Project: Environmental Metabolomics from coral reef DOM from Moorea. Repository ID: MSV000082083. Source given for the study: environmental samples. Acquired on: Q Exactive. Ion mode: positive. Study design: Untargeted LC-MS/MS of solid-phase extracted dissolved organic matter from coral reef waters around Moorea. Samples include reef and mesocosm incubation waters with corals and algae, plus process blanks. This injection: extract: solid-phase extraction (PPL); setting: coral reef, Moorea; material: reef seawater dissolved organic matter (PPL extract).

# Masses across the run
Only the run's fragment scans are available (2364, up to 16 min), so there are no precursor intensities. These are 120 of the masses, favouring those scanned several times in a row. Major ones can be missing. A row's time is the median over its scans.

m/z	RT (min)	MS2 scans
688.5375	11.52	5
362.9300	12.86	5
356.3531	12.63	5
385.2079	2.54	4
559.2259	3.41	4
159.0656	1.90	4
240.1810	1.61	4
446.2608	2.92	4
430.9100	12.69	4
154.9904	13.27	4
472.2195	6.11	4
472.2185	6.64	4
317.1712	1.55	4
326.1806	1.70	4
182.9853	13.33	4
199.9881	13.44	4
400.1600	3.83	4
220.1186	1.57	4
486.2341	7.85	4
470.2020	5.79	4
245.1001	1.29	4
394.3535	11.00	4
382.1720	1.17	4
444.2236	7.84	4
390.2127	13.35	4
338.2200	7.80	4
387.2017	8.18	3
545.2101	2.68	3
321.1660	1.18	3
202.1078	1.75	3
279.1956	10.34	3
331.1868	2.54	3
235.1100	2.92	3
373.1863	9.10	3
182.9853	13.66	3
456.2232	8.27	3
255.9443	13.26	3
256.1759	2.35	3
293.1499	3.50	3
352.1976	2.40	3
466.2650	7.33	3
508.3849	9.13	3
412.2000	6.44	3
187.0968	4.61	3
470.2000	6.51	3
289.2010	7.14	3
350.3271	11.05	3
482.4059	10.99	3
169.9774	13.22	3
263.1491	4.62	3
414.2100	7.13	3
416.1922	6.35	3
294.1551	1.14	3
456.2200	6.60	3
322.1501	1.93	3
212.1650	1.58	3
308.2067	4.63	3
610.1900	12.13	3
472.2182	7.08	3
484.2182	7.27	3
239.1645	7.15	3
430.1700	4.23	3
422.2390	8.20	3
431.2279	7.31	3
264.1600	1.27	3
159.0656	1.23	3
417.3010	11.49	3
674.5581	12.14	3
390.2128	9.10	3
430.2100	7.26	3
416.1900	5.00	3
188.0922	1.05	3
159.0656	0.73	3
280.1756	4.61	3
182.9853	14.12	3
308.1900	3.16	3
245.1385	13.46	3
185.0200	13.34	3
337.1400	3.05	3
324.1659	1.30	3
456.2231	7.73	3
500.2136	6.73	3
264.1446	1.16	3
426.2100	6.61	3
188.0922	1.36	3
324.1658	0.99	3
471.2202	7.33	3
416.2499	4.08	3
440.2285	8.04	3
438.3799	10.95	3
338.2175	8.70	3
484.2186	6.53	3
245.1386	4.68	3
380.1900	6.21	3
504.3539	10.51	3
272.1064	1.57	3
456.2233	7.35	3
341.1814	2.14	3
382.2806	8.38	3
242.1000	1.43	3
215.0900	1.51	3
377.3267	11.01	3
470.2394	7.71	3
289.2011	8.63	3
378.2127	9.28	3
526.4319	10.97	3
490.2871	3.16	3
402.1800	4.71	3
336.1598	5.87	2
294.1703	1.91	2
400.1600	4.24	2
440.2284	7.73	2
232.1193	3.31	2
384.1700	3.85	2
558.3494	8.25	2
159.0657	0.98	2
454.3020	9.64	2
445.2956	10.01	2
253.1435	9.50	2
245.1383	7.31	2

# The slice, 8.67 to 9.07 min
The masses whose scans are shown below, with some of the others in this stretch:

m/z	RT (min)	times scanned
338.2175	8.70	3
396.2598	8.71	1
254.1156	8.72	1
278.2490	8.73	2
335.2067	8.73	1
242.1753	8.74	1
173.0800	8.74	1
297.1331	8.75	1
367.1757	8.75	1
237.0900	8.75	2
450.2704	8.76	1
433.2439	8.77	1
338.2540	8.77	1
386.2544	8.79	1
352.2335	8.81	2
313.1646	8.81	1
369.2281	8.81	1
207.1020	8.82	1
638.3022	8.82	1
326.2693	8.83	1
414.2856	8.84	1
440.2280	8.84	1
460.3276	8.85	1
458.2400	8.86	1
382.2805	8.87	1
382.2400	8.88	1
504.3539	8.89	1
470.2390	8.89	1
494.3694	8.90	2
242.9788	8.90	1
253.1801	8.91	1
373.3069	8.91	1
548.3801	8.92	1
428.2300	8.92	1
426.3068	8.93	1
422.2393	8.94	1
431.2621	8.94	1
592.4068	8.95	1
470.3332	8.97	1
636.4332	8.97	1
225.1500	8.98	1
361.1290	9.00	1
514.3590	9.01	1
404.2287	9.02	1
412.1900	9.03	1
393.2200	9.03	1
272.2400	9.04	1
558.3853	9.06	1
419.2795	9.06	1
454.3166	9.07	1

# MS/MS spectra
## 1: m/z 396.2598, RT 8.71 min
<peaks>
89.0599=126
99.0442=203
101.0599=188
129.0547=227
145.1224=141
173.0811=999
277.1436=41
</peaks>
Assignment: Ion C18H38NO8+, likely [M+NH4]+ of C18H34O8; structure open.
Candidates for C18H34O8 [M+NH4]+, with the chance of each: 0.19 CCCCOCCOCCOCCOCCOC(=O)CCCC(=O)OC (in silico); 0.81 other

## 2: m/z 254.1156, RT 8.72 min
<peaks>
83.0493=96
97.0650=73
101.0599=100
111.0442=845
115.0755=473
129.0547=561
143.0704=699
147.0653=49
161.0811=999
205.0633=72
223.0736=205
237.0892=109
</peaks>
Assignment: Neutral losses: NH3 to 237.0892, CH5N to 223.0736. Candidate ion formulas, none certain: C9H21NO5P+ 0.73. Assuming C9H21NO5P+: fragments: 237.0892 C9H18O5P+, 223.0736 C8H16O5P+, 115.0755 C6H11O2+, 111.0442 C6H7O2+. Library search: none.

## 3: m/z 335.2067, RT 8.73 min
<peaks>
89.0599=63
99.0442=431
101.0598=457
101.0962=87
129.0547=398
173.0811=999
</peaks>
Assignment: Assigned product ions: 173.0811 C8H13O4+, 129.0547 C6H9O3+, 101.0962 C6H13O+, 101.0598 C5H9O2+, 99.0442 C5H7O2+, 89.0599 C4H9O2+. Ion C16H31O7+, likely [M+H]+ of C16H30O7; structure open.
Candidates for C16H30O7 [M+H]+, with the chance of each: 0.15 CCCCOCCOCCOCCOC(=O)CCCC(=O)OC (in silico); 0.85 other

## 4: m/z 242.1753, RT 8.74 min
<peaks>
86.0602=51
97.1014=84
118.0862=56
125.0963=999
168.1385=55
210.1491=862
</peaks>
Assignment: Fragment formulas: 210.1491 C12H20NO2+, 125.0963 C8H13O+, 118.0862 C5H12NO2+, 97.1014 C7H13+. Ion C13H24NO3+, likely [M+H]+ of C13H23NO3; structure open.

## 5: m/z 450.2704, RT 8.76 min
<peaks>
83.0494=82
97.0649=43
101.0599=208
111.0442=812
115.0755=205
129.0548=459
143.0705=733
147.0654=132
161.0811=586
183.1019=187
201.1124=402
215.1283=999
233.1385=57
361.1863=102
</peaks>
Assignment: Ion C21H40NO9+, likely [M+NH4]+ of C21H36O9; structure open.

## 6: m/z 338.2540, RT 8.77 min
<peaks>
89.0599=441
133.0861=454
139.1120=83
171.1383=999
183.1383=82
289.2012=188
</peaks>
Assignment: Fragment formulas: 289.2012 C15H29O5+, 183.1383 C11H19O2+, 171.1383 C10H19O2+, 139.1120 C9H15O+, 133.0861 C6H13O3+, 89.0599 C4H9O2+. Ion C16H36NO6+, likely [M+NH4]+ of C16H32O6; structure open. Likely class: Fatty Acyls.

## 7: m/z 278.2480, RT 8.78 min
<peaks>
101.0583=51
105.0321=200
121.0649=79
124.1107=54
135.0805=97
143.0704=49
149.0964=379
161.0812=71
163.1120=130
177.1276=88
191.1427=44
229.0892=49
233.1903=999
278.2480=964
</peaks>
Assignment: Peaks explained: 233.1903 C16H25O+, 163.1120 C11H15O+, 149.0964 C10H13O+. Composition C18H32NO+; not identified further.

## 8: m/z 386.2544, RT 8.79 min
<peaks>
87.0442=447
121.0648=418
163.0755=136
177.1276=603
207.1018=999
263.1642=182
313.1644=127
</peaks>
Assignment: Assigned ions: 207.1018 C12H15O3+, 177.1276 C12H17O+, 87.0442 C4H7O2+. Composition C20H36NO6+; not identified further. Likely class: Benzene and substituted derivatives.

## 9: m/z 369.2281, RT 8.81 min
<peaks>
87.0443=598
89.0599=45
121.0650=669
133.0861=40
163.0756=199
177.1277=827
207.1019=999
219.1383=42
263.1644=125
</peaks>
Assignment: Assigned product ions: 207.1019 C12H15O3+, 177.1277 C12H17O+, 121.0650 C8H9O+. Likely Cc1cc(CCC(=O)OCCOCCOCCO)cc(C(C)(C)C)c1O (C20H32O6, [M+H]+). Likely class: Benzene and substituted derivatives.
Candidates for C20H32O6 [M+H]+, with the chance of each: 0.72 Cc1cc(CCC(=O)OCCOCCOCCO)cc(C(C)(C)C)c1O; 0.28 other

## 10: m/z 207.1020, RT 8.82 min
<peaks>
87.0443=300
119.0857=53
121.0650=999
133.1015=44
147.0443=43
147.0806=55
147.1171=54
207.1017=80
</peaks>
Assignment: Composition C12H15O3+; not identified further.

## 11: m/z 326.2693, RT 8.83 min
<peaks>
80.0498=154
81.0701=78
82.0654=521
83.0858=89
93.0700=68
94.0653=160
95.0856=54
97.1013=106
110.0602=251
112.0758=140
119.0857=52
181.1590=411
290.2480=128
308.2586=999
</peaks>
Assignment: Fragments: 308.2586 C19H34NO2+, 181.1590 C12H21O+, 110.0602 C6H8NO+, 94.0653 C6H8N+, 82.0654 C5H8N+, 80.0498 C5H6N+. Composition C19H36NO3+; not identified further.

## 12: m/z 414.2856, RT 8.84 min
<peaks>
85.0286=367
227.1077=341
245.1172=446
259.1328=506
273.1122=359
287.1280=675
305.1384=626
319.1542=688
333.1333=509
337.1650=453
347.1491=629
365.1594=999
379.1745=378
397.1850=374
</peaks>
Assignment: Ion formula probably C22H40NO6+. A better scan would help confirm this. Much of the strong signal is not assigned to this ion.

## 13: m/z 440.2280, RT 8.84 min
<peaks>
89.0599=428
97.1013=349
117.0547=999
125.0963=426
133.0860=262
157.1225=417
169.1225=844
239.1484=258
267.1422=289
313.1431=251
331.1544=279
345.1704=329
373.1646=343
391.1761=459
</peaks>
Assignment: Assigned ions: 391.1761 C21H27O7+, 169.1225 C10H17O2+, 117.0547 C5H9O3+, 89.0599 C4H9O2+. Ion C22H34NO8+, likely [M+NH4]+ of C22H30O8; structure open.

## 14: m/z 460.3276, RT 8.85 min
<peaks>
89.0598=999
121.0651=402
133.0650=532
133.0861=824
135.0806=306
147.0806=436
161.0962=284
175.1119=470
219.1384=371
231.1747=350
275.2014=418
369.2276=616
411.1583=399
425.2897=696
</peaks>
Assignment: Peaks explained: 425.2897 C24H41O6+, 175.1119 C12H15O+, 133.0650 C9H9O+. Ion C24H46NO7+, likely [M+NH4]+ of C24H42O7; structure open.

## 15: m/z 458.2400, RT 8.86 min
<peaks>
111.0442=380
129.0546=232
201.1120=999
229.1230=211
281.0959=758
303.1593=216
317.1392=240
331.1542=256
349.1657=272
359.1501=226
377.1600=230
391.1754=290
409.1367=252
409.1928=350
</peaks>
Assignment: Ion C22H36NO9+, likely [M+NH4]+ of C22H32O9; structure open. A better scan would help confirm this.

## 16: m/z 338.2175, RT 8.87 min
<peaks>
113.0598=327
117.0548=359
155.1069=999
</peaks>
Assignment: Candidate ion formulas, none certain: C15H32NO7+ 0.61. If right, neutral C15H28O7, [M+NH4]+. Assuming C15H32NO7+: fragments: 155.1069 C9H15O2+, 117.0548 C5H9O3+. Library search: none.

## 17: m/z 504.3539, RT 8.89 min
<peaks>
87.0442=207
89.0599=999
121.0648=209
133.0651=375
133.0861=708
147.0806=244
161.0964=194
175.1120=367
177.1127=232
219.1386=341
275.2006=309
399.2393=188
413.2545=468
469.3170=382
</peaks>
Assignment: Ion C26H50NO8+, likely [M+NH4]+ of C26H46O8; structure open.

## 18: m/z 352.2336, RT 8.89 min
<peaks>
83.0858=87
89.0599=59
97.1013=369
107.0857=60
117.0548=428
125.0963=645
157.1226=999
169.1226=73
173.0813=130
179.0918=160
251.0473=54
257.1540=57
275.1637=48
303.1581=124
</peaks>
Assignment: Appears at about the same time as scan 3, and together they fit one molecule, C16H30O7, as [M+H]+ there and [M+NH4]+ here. That would make the ion C16H34NO7+.

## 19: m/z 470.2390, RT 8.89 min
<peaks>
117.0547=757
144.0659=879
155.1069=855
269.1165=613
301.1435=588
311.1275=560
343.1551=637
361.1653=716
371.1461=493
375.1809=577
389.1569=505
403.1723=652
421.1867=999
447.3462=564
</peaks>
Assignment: Fragments: 421.1867 C22H29O8+, 155.1069 C9H15O2+, 117.0547 C5H9O3+. Composition C23H36NO9+; not identified further.

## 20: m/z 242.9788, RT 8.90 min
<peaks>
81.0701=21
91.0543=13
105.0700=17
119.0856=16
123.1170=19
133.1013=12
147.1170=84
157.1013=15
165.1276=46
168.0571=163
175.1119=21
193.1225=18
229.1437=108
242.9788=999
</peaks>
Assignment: Formula: undetermined. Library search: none.

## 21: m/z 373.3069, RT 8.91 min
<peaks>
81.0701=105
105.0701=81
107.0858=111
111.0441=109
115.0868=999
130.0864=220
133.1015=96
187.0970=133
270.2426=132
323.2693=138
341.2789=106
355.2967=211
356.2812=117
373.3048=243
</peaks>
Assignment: Assigned ions: 355.2967 C20H39N2O3+, 323.2693 C19H35N2O2+, 270.2426 C16H32NO2+, 187.0970 C9H15O4+, 130.0864 C6H12NO2+, 115.0868 C5H11N2O+. Ion C20H41N2O4+, likely [M+H]+ of C20H40N2O4; structure open.

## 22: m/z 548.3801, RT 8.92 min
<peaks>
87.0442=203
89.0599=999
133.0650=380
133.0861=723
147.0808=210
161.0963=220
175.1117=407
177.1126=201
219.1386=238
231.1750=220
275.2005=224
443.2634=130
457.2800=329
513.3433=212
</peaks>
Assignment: Assigned product ions: 275.2005 C18H27O2+, 219.1386 C14H19O2+, 175.1117 C12H15O+, 133.0861 C6H13O3+, 133.0650 C9H9O+, 89.0599 C4H9O2+. Ion C28H54NO9+, likely [M+NH4]+ of C28H50O9; structure open.

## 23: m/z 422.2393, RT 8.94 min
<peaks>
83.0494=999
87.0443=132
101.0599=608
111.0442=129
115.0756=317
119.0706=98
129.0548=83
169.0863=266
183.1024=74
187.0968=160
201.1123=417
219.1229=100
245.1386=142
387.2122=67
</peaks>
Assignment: Assigned product ions: 201.1123 C10H17O4+, 101.0599 C5H9O2+, 83.0494 C5H7O+. Ion C19H36NO9+, likely [M+NH4]+ of C19H32O9; structure open.

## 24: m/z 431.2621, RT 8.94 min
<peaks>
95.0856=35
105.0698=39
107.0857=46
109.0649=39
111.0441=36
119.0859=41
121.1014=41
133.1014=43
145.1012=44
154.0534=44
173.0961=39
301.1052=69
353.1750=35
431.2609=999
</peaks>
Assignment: Ion C20H40NaO8+, likely [M+Na]+ of C20H40O8; structure open. This ion alone may not settle the call.

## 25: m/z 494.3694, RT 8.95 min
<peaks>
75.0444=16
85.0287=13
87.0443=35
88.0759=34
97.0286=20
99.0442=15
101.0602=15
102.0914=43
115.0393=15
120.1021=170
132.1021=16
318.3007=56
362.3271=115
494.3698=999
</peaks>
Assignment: Neutral losses: C5H8O4 to 362.3271. Candidate ion formulas, none certain: C25H52NO8+ 0.79. Assuming C25H52NO8+: fragments: 362.3271 C20H44NO4+, 318.3007 C18H40NO3+. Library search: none.

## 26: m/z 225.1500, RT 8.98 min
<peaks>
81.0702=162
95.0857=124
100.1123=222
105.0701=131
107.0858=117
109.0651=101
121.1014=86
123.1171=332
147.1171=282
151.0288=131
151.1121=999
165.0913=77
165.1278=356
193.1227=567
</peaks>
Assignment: Neutral losses: CH4O to 193.1227, C2H4O2 to 165.1278. Fragments with one fitting formula: 165.1278 C11H17O+, 151.1121 C10H15O+, 147.1171 C11H15+, 123.1171 C9H15+, 81.0702 C6H9+. Formula: undetermined. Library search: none.

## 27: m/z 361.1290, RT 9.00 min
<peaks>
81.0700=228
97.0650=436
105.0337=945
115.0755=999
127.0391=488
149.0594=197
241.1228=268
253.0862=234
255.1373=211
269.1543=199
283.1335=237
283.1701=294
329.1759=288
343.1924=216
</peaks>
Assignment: Ion C19H21O7+, likely [M+H]+ of C19H20O7; structure open. A better scan would help confirm this.

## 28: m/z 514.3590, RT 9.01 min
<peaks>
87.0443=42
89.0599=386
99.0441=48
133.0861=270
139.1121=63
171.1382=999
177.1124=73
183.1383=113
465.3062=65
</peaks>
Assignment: Ion C24H52NO10+, likely [M+NH4]+ of C24H48O10; structure open.

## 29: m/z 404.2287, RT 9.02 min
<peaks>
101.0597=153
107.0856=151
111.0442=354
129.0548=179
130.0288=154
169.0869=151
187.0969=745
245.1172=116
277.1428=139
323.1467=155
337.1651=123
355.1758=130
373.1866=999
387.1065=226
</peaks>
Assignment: Neutral losses: CH5N to 373.1866. Fragment formulas: 373.1866 C18H29O8+, 187.0969 C9H15O4+, 111.0442 C6H7O2+. Ion formula probably C19H34NO8+.

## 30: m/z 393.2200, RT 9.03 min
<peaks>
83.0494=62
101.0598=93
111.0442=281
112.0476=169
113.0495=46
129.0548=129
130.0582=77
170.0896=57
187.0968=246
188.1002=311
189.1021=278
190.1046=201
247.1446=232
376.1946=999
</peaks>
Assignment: Neutral losses: NH3 to 376.1946. Fragments with one fitting formula: 129.0548 C6H9O3+, 111.0442 C6H7O2+, 101.0598 C5H9O2+, 83.0494 C5H7O+. Formula: undetermined. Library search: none.

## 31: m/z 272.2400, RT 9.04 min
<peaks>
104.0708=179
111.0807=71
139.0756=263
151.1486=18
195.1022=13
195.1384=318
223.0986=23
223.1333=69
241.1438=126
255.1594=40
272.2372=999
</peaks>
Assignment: Formula: undetermined. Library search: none.

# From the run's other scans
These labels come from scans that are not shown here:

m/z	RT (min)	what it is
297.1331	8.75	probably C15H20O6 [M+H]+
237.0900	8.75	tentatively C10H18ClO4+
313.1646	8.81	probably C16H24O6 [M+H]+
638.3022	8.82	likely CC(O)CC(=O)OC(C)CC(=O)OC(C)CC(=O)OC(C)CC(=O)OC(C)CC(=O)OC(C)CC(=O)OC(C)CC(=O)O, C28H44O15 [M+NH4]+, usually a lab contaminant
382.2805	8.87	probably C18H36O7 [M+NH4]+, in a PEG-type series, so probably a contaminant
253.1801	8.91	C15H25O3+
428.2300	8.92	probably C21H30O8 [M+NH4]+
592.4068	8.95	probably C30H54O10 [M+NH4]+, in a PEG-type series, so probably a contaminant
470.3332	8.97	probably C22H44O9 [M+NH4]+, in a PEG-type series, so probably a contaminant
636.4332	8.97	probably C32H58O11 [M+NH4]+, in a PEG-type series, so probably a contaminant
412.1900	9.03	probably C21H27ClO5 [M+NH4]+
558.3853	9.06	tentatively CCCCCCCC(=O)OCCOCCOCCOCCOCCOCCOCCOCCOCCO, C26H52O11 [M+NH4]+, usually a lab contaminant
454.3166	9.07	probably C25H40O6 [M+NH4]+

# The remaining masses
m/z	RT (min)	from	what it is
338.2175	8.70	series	probably an ethoxylated polymer, in a series with steps of C2H4O
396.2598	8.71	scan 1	probably C18H34O8 [M+NH4]+
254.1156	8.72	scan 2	not assigned
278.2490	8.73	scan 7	C18H32NO+
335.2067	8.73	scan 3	probably C16H30O7 [M+H]+
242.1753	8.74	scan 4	probably C13H23NO3 [M+H]+
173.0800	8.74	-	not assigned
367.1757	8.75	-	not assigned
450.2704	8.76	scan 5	probably C21H36O9 [M+NH4]+
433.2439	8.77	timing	probably [M+H]+ of the molecule that gives 450.2704 (C21H36O9)
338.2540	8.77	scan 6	probably C16H32O6 [M+NH4]+, in a PEG-type series, so probably a contaminant
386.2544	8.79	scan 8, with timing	probably [M+NH4]+ of the molecule that gives 369.2281 (likely Cc1cc(CCC(=O)OCCOCCOCCO)cc(C(C)(C)C)c1O), usually a lab contaminant
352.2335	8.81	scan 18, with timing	probably [M+NH4]+ of the molecule that gives 335.2067 (C16H30O7)
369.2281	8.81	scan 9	likely Cc1cc(CCC(=O)OCCOCCOCCO)cc(C(C)(C)C)c1O, C20H32O6 [M+H]+, usually a lab contaminant
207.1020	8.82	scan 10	C12H15O3+
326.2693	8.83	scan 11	C19H36NO3+
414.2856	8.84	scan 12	tentatively C22H40NO6+ (the spectrum may be mixed)
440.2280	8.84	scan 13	probably C22H30O8 [M+NH4]+
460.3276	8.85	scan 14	probably C24H42O7 [M+NH4]+, in a PEG-type series, so probably a contaminant
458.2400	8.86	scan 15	probably C22H32O9 [M+NH4]+
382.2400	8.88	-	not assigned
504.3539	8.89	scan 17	probably C26H46O8 [M+NH4]+, in a PEG-type series, so probably a contaminant
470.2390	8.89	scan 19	C23H36NO9+
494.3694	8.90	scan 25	not assigned
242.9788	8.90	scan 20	not assigned
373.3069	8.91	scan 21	probably C20H40N2O4 [M+H]+
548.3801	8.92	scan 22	probably C28H50O9 [M+NH4]+, in a PEG-type series, so probably a contaminant
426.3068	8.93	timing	probably [M+NH4]+ of the molecule that gives 431.2621 (C20H40O8)
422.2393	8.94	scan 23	probably C19H32O9 [M+NH4]+
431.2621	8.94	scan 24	probably C20H40O8 [M+Na]+
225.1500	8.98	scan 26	not assigned
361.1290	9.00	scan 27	probably C19H20O7 [M+H]+
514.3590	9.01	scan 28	probably C24H48O10 [M+NH4]+, in a PEG-type series, so probably a contaminant
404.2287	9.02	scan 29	tentatively C19H34NO8+
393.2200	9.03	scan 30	not assigned
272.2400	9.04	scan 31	not assigned
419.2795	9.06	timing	probably [M+H-H2O]+ of the molecule that gives 454.3166 (C25H40O6)

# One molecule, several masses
- At 8.73 min, 2 masses probably come from one molecule, C16H30O7: 335.2067 [M+H]+ and 352.2335 [M+NH4]+.
- At 8.76 min, 2 masses probably come from one molecule, C21H36O9: 450.2704 [M+NH4]+ and 433.2439 [M+H]+.
- At 8.81 min, 2 masses probably come from one molecule, likely Cc1cc(CCC(=O)OCCOCCOCCO)cc(C(C)(C)C)c1O (C20H32O6), usually a lab contaminant: 369.2281 [M+H]+ and 386.2544 [M+NH4]+.
- At 8.94 min, 2 masses probably come from one molecule, C20H40O8: 431.2621 [M+Na]+ and 426.3068 [M+NH4]+.
- At 9.07 min, 2 masses probably come from one molecule, C25H40O6: 454.3166 [M+NH4]+ and 419.2795 [M+H-H2O]+.